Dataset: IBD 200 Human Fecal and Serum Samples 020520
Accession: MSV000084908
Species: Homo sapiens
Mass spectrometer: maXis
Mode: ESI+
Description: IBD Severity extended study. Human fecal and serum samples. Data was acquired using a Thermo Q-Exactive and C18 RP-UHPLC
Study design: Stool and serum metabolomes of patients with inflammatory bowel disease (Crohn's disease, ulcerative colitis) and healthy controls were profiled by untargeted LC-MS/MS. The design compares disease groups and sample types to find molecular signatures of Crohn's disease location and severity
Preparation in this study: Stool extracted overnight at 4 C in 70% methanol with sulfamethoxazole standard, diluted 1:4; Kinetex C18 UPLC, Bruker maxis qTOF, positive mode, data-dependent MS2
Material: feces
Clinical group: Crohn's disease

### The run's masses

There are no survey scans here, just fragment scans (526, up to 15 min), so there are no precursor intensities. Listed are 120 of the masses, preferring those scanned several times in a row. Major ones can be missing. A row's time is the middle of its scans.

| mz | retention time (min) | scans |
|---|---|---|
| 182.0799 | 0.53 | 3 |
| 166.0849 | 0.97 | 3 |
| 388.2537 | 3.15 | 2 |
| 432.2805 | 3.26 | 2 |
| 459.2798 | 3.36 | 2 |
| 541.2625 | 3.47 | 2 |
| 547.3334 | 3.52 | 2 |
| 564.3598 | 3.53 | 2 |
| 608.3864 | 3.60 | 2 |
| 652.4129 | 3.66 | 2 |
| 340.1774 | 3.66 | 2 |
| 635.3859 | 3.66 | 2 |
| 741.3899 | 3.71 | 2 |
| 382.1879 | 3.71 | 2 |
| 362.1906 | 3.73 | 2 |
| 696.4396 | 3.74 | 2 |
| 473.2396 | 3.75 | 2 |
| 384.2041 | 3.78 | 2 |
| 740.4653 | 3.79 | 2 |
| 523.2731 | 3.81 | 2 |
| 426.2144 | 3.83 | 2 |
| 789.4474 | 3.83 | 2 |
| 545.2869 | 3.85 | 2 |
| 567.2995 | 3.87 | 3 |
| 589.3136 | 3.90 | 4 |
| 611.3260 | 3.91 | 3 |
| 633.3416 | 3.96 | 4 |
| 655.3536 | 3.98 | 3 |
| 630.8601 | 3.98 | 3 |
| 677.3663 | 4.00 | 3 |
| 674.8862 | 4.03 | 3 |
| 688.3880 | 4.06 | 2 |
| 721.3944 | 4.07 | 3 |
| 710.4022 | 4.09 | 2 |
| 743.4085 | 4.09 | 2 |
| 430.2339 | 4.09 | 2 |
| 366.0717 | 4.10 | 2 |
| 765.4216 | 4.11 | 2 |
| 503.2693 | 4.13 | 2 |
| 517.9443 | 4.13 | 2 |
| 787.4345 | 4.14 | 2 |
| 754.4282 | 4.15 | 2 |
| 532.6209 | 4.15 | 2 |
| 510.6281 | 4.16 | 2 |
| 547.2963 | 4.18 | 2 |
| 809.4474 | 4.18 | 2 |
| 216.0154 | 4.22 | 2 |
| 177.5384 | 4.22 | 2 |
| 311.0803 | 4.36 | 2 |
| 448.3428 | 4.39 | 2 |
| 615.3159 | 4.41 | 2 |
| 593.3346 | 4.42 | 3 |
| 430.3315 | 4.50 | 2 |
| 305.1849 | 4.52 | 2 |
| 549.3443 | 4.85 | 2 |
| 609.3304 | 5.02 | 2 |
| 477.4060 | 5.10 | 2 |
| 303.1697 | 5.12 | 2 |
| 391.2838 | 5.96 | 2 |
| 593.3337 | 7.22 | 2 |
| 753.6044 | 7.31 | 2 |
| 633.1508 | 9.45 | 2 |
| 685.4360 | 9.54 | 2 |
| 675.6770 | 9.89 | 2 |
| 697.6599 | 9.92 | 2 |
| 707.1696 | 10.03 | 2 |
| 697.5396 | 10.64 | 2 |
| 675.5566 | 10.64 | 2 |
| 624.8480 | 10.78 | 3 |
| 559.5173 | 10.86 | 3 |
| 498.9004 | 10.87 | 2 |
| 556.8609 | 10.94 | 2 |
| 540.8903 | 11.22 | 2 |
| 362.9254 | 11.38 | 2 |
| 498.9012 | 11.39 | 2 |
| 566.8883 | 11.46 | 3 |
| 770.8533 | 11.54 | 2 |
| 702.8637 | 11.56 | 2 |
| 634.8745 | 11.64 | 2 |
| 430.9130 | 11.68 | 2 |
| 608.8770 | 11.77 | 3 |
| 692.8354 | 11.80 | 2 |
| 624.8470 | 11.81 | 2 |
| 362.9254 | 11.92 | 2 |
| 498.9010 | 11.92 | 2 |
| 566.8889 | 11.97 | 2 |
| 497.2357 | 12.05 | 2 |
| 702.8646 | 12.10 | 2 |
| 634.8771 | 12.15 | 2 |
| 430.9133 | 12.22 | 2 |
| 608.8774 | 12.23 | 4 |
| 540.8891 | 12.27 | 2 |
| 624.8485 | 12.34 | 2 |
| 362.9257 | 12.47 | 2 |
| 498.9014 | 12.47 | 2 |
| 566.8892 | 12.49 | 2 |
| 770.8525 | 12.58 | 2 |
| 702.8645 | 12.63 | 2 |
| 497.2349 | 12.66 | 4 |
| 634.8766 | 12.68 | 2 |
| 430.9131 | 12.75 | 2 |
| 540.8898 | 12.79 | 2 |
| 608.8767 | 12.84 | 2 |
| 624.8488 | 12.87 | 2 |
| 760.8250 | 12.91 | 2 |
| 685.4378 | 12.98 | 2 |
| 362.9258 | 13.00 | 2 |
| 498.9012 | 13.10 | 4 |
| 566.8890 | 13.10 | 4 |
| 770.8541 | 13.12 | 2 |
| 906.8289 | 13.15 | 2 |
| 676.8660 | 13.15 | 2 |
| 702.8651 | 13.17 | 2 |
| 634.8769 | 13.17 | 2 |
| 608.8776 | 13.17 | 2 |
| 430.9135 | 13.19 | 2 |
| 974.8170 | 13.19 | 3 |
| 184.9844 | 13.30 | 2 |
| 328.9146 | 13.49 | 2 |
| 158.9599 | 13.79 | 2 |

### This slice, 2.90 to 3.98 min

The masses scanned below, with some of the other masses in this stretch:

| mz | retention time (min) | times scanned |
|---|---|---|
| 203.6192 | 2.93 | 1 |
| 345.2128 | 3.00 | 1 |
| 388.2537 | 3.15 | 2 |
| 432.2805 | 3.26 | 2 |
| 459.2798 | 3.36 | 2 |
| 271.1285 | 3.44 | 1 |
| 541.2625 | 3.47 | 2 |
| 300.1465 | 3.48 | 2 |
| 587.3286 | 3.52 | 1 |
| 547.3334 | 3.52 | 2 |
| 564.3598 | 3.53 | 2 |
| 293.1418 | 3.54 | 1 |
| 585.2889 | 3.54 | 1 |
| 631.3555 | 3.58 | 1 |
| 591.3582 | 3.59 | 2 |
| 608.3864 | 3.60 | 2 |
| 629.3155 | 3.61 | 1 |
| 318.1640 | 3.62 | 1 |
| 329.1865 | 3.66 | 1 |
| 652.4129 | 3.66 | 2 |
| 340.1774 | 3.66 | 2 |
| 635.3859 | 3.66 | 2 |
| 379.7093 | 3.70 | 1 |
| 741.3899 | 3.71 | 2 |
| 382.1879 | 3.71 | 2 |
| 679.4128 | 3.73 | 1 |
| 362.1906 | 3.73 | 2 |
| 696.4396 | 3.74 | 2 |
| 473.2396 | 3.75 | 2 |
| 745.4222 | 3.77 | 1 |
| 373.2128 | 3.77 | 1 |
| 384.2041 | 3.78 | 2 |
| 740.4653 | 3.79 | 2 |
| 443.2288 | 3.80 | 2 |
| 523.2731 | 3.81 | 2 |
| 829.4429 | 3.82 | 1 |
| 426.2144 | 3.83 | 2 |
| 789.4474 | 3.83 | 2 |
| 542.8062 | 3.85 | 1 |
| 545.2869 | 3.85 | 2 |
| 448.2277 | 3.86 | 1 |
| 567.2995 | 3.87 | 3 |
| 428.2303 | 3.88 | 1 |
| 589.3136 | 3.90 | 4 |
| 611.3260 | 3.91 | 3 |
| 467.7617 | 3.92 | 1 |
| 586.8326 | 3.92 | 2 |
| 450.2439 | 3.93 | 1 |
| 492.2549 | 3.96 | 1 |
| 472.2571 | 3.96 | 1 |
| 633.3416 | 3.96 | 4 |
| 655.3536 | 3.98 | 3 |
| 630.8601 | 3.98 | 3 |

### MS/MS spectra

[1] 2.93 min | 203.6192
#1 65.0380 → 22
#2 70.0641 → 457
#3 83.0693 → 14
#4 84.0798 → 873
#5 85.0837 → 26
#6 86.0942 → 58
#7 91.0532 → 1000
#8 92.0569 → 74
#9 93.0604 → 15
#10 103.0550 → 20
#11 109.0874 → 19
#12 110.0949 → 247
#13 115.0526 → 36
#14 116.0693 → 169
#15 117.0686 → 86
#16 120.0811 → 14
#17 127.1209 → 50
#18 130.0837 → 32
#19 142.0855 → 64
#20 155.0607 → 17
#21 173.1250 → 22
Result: No confident match or formula.

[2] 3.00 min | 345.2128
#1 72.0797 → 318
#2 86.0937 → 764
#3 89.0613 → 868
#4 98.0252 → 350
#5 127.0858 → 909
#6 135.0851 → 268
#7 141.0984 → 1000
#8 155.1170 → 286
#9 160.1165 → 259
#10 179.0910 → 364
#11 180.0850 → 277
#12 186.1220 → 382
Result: Best ion formula, uncertain: C15H29N4O5+. The call may need more than this one scan.

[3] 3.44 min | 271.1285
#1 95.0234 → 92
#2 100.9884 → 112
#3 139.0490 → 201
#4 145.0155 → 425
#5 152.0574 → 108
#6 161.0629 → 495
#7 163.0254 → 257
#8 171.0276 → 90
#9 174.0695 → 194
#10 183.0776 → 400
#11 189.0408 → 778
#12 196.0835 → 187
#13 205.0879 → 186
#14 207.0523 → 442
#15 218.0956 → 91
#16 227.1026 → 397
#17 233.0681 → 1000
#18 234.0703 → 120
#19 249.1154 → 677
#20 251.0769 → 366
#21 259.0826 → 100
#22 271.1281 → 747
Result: Reads as calcium adduct ion (CaC9H24N2O3Na+). Confidence 0.55.

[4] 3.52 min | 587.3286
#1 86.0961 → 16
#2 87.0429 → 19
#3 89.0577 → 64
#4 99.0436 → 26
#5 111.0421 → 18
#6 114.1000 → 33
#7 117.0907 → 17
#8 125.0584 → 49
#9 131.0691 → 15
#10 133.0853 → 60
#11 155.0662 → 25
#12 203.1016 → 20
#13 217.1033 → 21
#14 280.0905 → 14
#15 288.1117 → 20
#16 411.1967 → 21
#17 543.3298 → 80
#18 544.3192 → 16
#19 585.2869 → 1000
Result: The ion is C26H51O14+. This scan alone may not settle the call. Some main peaks are unassigned, so the spectrum may be mixed.

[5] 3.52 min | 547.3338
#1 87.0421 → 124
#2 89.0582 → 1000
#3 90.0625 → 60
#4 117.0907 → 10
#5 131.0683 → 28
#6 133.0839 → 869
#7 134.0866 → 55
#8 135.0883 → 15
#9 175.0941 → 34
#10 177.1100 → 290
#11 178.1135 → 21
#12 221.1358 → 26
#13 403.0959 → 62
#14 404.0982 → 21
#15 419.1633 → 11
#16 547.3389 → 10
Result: [M+H]+ of C24H50O13, probably dodecaethylene glycol, OCCOCCOCCOCCOCCOCCOCCOCCOCCOCCOCCOCCO. Confidence 0.83. Likely class: Organooxygen compounds.
Chance of each structure for C24H50O13 [M+H]+:
83% dodecaethylene glycol, OCCOCCOCCOCCOCCOCCOCCOCCOCCOCCOCCOCCO
17% none of these
Annotated peaks:
177.1100 C8H17O4+
133.0839 C6H13O3+
89.0582 C4H9O2+
87.0421 C4H7O2+

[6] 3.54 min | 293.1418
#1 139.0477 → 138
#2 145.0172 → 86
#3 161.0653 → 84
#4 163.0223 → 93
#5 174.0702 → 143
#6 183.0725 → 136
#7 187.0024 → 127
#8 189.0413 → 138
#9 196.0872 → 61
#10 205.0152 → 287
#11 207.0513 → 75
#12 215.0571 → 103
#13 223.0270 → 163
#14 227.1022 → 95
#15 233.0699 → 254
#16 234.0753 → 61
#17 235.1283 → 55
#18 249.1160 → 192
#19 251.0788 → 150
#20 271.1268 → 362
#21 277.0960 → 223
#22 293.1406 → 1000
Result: Reads as calcium adduct ion (CaC15H25O3+). Confidence 0.55.

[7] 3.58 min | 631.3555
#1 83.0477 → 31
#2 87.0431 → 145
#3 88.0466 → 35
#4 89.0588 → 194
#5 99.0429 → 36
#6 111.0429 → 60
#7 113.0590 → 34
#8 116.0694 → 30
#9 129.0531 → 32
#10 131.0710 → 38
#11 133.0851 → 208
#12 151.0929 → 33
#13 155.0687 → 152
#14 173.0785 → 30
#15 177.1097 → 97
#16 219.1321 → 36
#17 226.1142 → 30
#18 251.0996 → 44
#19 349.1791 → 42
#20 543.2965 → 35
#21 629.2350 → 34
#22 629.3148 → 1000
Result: Best ion formula, uncertain: C28H55O15+. This scan alone may not settle the call.

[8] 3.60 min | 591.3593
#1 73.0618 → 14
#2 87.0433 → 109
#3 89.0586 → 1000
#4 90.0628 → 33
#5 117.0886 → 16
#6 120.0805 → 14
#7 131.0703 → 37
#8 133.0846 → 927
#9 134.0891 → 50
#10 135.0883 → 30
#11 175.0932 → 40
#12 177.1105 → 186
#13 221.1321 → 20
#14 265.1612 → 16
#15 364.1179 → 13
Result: [M+H]+ of HO-PEG13-OH (C26H54O14); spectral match. C(COCCOCCO)OCCOCCOCCOCCOCCOCCOCCOCCOCCOCCO.
Annotated peaks:
265.1612 C12H25O6+
177.1105 C8H17O4+
175.0932 C8H15O4+
133.0846 C6H13O3+
117.0886 C6H13O2+
89.0586 C4H9O2+
87.0433 C4H7O2+

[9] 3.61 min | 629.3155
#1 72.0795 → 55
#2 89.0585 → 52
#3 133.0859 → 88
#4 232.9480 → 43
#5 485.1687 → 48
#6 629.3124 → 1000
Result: Elutes with scan 8, and together they fit one molecule, C26H54O14, as [M+H]+ there and [M+K]+ here. That would make the ion C26H54KO14+.

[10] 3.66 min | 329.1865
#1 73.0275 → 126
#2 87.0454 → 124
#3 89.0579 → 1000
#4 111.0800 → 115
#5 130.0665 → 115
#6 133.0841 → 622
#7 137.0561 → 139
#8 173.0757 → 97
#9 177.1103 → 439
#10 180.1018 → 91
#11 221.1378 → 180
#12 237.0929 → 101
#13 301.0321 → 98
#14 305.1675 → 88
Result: Low-mass fragments fit 111.0800 C7H11O+, 89.0579 C4H9O2+, 73.0275 C3H5O2+.

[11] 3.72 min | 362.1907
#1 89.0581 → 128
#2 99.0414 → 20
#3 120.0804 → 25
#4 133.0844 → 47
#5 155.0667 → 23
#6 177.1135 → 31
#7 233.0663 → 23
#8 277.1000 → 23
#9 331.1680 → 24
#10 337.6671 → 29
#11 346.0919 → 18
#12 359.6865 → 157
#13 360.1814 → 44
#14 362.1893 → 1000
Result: Low-mass fragments fit 120.0804 C8H10N+, 89.0581 C4H9O2+.

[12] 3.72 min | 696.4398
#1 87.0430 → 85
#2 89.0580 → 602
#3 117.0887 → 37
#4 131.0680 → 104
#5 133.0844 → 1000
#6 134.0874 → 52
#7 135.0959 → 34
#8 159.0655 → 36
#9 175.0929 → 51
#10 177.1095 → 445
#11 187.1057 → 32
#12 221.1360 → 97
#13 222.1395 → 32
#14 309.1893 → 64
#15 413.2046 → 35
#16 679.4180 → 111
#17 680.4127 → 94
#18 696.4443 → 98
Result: [M+NH4]+ of C30H62O16, probably HO-PEG15-OH, OCCOCCOCCOCCOCCOCCOCCOCCOCCOCCOCCOCCOCCOCCOCCO. Confidence 0.72. Likely class: Organooxygen compounds.
Chance of each structure for C30H62O16 [M+NH4]+:
72% HO-PEG15-OH, OCCOCCOCCOCCOCCOCCOCCOCCOCCOCCOCCOCCOCCOCCOCCO
28% none of these
Annotated peaks:
221.1360 C10H21O5+
177.1095 C8H17O4+
133.0844 C6H13O3+
131.0680 C6H11O3+
89.0580 C4H9O2+
87.0430 C4H7O2+

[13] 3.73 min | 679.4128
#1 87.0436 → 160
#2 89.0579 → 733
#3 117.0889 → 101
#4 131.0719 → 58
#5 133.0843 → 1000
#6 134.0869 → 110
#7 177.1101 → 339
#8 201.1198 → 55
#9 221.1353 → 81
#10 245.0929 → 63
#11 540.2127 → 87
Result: Elutes with scan 12, and the two masses fit one molecule, C30H62O16, as [M+NH4]+ there and [M+H]+ here. Tentatively HO-PEG15-OH, OCCOCCOCCOCCOCCOCCOCCOCCOCCOCCOCCOCCOCCOCCOCCO (C30H62O16, [M+H]+). Confidence 0.67. Likely class: Organooxygen compounds.
Chance of each structure for C30H62O16 [M+H]+:
67% HO-PEG15-OH, OCCOCCOCCOCCOCCOCCOCCOCCOCCOCCOCCOCCOCCOCCOCCO
33% none of these
Annotated peaks:
245.0929 C18H13O+
221.1353 C10H21O5+
177.1101 C8H17O4+
133.0843 C6H13O3+
117.0889 C6H13O2+
89.0579 C4H9O2+
87.0436 C4H7O2+

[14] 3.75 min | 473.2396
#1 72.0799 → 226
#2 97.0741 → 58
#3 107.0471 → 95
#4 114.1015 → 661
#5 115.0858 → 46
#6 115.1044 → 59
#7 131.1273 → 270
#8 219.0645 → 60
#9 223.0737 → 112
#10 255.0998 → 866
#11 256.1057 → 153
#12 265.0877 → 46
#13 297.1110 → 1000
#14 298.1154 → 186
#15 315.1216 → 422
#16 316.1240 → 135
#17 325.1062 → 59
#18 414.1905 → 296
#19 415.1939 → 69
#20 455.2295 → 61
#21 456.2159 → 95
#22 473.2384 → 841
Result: Low-mass fragments fit 131.1273 C5H15N4+, 72.0799 C4H10N+. Formula candidates: C24H33N4O6+, score 0.36; C21H37N4O6S+, score 0.15.

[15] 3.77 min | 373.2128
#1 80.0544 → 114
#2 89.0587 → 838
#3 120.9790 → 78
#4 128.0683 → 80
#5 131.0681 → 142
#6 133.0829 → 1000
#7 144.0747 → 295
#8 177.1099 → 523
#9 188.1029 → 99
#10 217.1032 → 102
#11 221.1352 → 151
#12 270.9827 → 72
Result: Reads as magnesium adduct ion (MgC17H35NO4S+). Confidence 0.54.

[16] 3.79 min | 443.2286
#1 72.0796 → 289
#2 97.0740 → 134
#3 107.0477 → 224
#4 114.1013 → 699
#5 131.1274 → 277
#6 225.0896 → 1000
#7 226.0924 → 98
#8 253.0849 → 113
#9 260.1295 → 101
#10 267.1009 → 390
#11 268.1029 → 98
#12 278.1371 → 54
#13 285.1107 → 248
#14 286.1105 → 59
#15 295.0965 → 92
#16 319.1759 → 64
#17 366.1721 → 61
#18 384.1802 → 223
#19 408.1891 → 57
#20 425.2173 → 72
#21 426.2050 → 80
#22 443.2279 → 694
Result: Low-mass fragments fit 131.1274 C5H15N4+, 72.0796 C4H10N+. Formula candidates: C20H35N4O5S+, score 0.10.

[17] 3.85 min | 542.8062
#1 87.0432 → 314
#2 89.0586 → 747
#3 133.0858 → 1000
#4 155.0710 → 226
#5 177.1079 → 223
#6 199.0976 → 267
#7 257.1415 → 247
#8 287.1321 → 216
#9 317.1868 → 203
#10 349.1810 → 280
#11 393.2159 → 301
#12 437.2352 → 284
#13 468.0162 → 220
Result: Low-mass fragments fit 89.0586 C4H9O2+, 87.0432 C4H7O2+.

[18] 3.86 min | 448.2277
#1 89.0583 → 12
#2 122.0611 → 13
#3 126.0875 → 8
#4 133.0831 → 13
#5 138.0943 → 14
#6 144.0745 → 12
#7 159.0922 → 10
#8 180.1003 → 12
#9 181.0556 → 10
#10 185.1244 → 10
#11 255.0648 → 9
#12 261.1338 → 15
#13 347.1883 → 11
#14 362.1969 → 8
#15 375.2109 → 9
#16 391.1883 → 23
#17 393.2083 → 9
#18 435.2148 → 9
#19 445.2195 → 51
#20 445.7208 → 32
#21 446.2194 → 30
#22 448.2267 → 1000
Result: Low-mass fragments fit 144.0745 C5H10N3O2+, 89.0583 C4H9O2+.

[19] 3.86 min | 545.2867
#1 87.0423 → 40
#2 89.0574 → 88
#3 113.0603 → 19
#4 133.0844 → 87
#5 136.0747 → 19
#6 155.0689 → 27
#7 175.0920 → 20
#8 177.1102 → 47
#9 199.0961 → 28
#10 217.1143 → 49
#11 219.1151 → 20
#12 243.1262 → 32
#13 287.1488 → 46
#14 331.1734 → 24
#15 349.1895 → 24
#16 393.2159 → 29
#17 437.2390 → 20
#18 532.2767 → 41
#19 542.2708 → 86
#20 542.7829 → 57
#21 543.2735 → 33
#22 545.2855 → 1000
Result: Low-mass fragments fit 89.0574 C4H9O2+, 87.0423 C4H7O2+.

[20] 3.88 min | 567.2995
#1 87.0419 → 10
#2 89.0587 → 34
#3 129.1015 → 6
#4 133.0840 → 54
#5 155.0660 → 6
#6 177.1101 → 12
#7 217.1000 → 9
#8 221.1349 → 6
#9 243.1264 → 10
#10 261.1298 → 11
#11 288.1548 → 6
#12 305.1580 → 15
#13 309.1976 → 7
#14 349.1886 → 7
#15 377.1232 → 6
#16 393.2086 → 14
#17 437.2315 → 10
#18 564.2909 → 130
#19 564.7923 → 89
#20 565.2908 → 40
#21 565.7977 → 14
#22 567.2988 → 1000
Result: Low-mass fragments fit 89.0587 C4H9O2+, 87.0419 C4H7O2+.

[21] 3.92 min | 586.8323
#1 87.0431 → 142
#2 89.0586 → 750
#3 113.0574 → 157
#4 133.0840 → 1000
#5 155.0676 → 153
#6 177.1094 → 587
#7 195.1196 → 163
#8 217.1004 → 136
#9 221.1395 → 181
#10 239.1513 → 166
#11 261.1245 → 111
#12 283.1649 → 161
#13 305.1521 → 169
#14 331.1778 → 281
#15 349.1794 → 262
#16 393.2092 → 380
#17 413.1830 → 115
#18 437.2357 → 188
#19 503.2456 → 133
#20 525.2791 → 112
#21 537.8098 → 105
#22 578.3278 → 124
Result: Low-mass fragments fit 89.0586 C4H9O2+, 87.0431 C4H7O2+.

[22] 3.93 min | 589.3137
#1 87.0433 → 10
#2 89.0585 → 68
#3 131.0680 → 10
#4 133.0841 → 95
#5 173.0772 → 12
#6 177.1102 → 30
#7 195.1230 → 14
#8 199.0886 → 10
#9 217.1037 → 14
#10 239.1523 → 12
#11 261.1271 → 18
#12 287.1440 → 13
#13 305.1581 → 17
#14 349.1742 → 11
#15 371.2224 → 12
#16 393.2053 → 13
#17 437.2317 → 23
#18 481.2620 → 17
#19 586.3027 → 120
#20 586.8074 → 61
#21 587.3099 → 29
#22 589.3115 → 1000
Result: Low-mass fragments fit 89.0585 C4H9O2+, 87.0433 C4H7O2+.

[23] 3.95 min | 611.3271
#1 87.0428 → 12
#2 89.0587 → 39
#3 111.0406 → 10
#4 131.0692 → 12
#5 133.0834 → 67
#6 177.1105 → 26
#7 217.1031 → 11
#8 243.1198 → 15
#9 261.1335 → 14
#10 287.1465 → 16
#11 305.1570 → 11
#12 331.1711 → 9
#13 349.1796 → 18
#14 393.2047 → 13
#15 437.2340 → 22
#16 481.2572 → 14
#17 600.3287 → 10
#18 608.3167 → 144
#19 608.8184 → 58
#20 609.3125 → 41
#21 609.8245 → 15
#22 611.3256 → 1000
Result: Low-mass fragments fit 89.0587 C4H9O2+, 87.0428 C4H7O2+.

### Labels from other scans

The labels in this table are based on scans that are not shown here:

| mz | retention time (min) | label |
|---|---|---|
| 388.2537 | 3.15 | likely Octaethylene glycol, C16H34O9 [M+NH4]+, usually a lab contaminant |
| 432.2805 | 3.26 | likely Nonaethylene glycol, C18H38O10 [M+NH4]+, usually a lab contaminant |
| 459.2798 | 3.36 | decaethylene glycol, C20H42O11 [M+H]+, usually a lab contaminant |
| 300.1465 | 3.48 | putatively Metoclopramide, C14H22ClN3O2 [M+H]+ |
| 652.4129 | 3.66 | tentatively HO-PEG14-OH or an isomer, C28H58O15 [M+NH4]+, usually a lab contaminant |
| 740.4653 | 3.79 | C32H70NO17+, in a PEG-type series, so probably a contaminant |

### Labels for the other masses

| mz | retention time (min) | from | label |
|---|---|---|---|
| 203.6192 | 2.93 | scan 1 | unlabelled |
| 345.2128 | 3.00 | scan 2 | tentatively C15H29N4O5+ |
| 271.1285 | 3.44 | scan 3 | probably a calcium adduct ion |
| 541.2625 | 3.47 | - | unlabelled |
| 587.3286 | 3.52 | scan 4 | probably C26H51O14+ (the spectrum may be mixed) |
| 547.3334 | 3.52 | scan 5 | likely dodecaethylene glycol, C24H50O13 [M+H]+, usually a lab contaminant |
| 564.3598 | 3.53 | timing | probably [M+NH4]+ of the molecule that gives 547.3334 (likely dodecaethylene glycol), usually a lab contaminant |
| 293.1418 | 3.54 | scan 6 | probably a calcium adduct ion |
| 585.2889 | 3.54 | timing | probably [M+K]+ of the molecule that gives 547.3334 (likely dodecaethylene glycol), usually a lab contaminant |
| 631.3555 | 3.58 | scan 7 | tentatively C28H55O15+ |
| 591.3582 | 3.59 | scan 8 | putatively HO-PEG13-OH, C26H54O14 [M+H]+, usually a lab contaminant |
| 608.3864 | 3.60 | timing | probably [M+NH4]+ of the molecule that gives 591.3582 (putatively HO-PEG13-OH), usually a lab contaminant |
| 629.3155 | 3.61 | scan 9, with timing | probably [M+K]+ of the molecule that gives 591.3582 (putatively HO-PEG13-OH), usually a lab contaminant |
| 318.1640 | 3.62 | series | probably an ethoxylated polymer, in a series with steps of C2H4O |
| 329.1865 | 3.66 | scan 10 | unlabelled |
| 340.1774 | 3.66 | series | probably an ethoxylated polymer, in a series with steps of C2H4O |
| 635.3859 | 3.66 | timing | probably [M+H]+ of the molecule that gives 652.4129 (tentatively HO-PEG14-OH or an isomer), usually a lab contaminant |
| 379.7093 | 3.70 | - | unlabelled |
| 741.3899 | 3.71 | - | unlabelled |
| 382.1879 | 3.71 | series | probably an ethoxylated polymer, in a series with steps of C2H4O |
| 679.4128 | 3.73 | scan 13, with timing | probably [M+H]+ of the molecule that gives 696.4396 (likely HO-PEG15-OH), usually a lab contaminant |
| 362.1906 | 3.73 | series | probably an ethoxylated polymer, in a series with steps of C2H4O |
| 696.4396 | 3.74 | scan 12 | likely HO-PEG15-OH, C30H62O16 [M+NH4]+, usually a lab contaminant |
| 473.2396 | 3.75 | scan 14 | unlabelled |
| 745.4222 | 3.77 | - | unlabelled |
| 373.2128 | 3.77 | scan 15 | probably a magnesium adduct ion |
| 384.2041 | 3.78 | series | probably an ethoxylated polymer, in a series with steps of C2H4O |
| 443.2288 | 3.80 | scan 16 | unlabelled |
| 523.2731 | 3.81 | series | probably an ethoxylated polymer, in a series with steps of C2H4O |
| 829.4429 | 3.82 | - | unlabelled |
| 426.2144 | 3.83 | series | probably an ethoxylated polymer, in a series with steps of C2H4O |
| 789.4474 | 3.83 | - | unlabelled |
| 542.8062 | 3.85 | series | probably an ethoxylated polymer, in a series with steps of C2H4O |
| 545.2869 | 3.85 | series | probably an ethoxylated polymer, in a series with steps of C2H4O |
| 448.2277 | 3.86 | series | probably an ethoxylated polymer, in a series with steps of C2H4O |
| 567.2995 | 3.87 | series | probably an ethoxylated polymer, in a series with steps of C2H4O |
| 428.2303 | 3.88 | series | probably an ethoxylated polymer, in a series with steps of C2H4O |
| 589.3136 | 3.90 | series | probably an ethoxylated polymer, in a series with steps of C2H4O |
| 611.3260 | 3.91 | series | probably an ethoxylated polymer, in a series with steps of C2H4O |
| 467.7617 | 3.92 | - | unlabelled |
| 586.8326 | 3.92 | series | probably an ethoxylated polymer, in a series with steps of C2H4O |
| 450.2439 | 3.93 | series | probably an ethoxylated polymer, in a series with steps of C2H4O |
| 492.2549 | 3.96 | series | probably an ethoxylated polymer, in a series with steps of C2H4O |
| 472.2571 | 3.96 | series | probably an ethoxylated polymer, in a series with steps of C2H4O |
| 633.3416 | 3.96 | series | probably an ethoxylated polymer, in a series with steps of C2H4O |
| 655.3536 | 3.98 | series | probably an ethoxylated polymer, in a series with steps of C2H4O |
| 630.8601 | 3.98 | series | probably an ethoxylated polymer, in a series with steps of C2H4O |

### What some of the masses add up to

- At 3.52 min, 3 masses probably come from one molecule, likely dodecaethylene glycol (C24H50O13), usually a lab contaminant: 547.3334 [M+H]+, 564.3598 [M+NH4]+ and 585.2889 [M+K]+.
- At 3.59 min, 3 masses probably come from one molecule, putatively HO-PEG13-OH (C26H54O14), usually a lab contaminant: 591.3582 [M+H]+, 608.3864 [M+NH4]+ and 629.3155 [M+K]+.
- At 3.66 min, 2 masses probably come from one molecule, tentatively HO-PEG14-OH or an isomer (C28H58O15), usually a lab contaminant: 652.4129 [M+NH4]+ and 635.3859 [M+H]+.
- At 3.74 min, 2 masses probably come from one molecule, likely HO-PEG15-OH (C30H62O16), usually a lab contaminant: 696.4396 [M+NH4]+ and 679.4128 [M+H]+.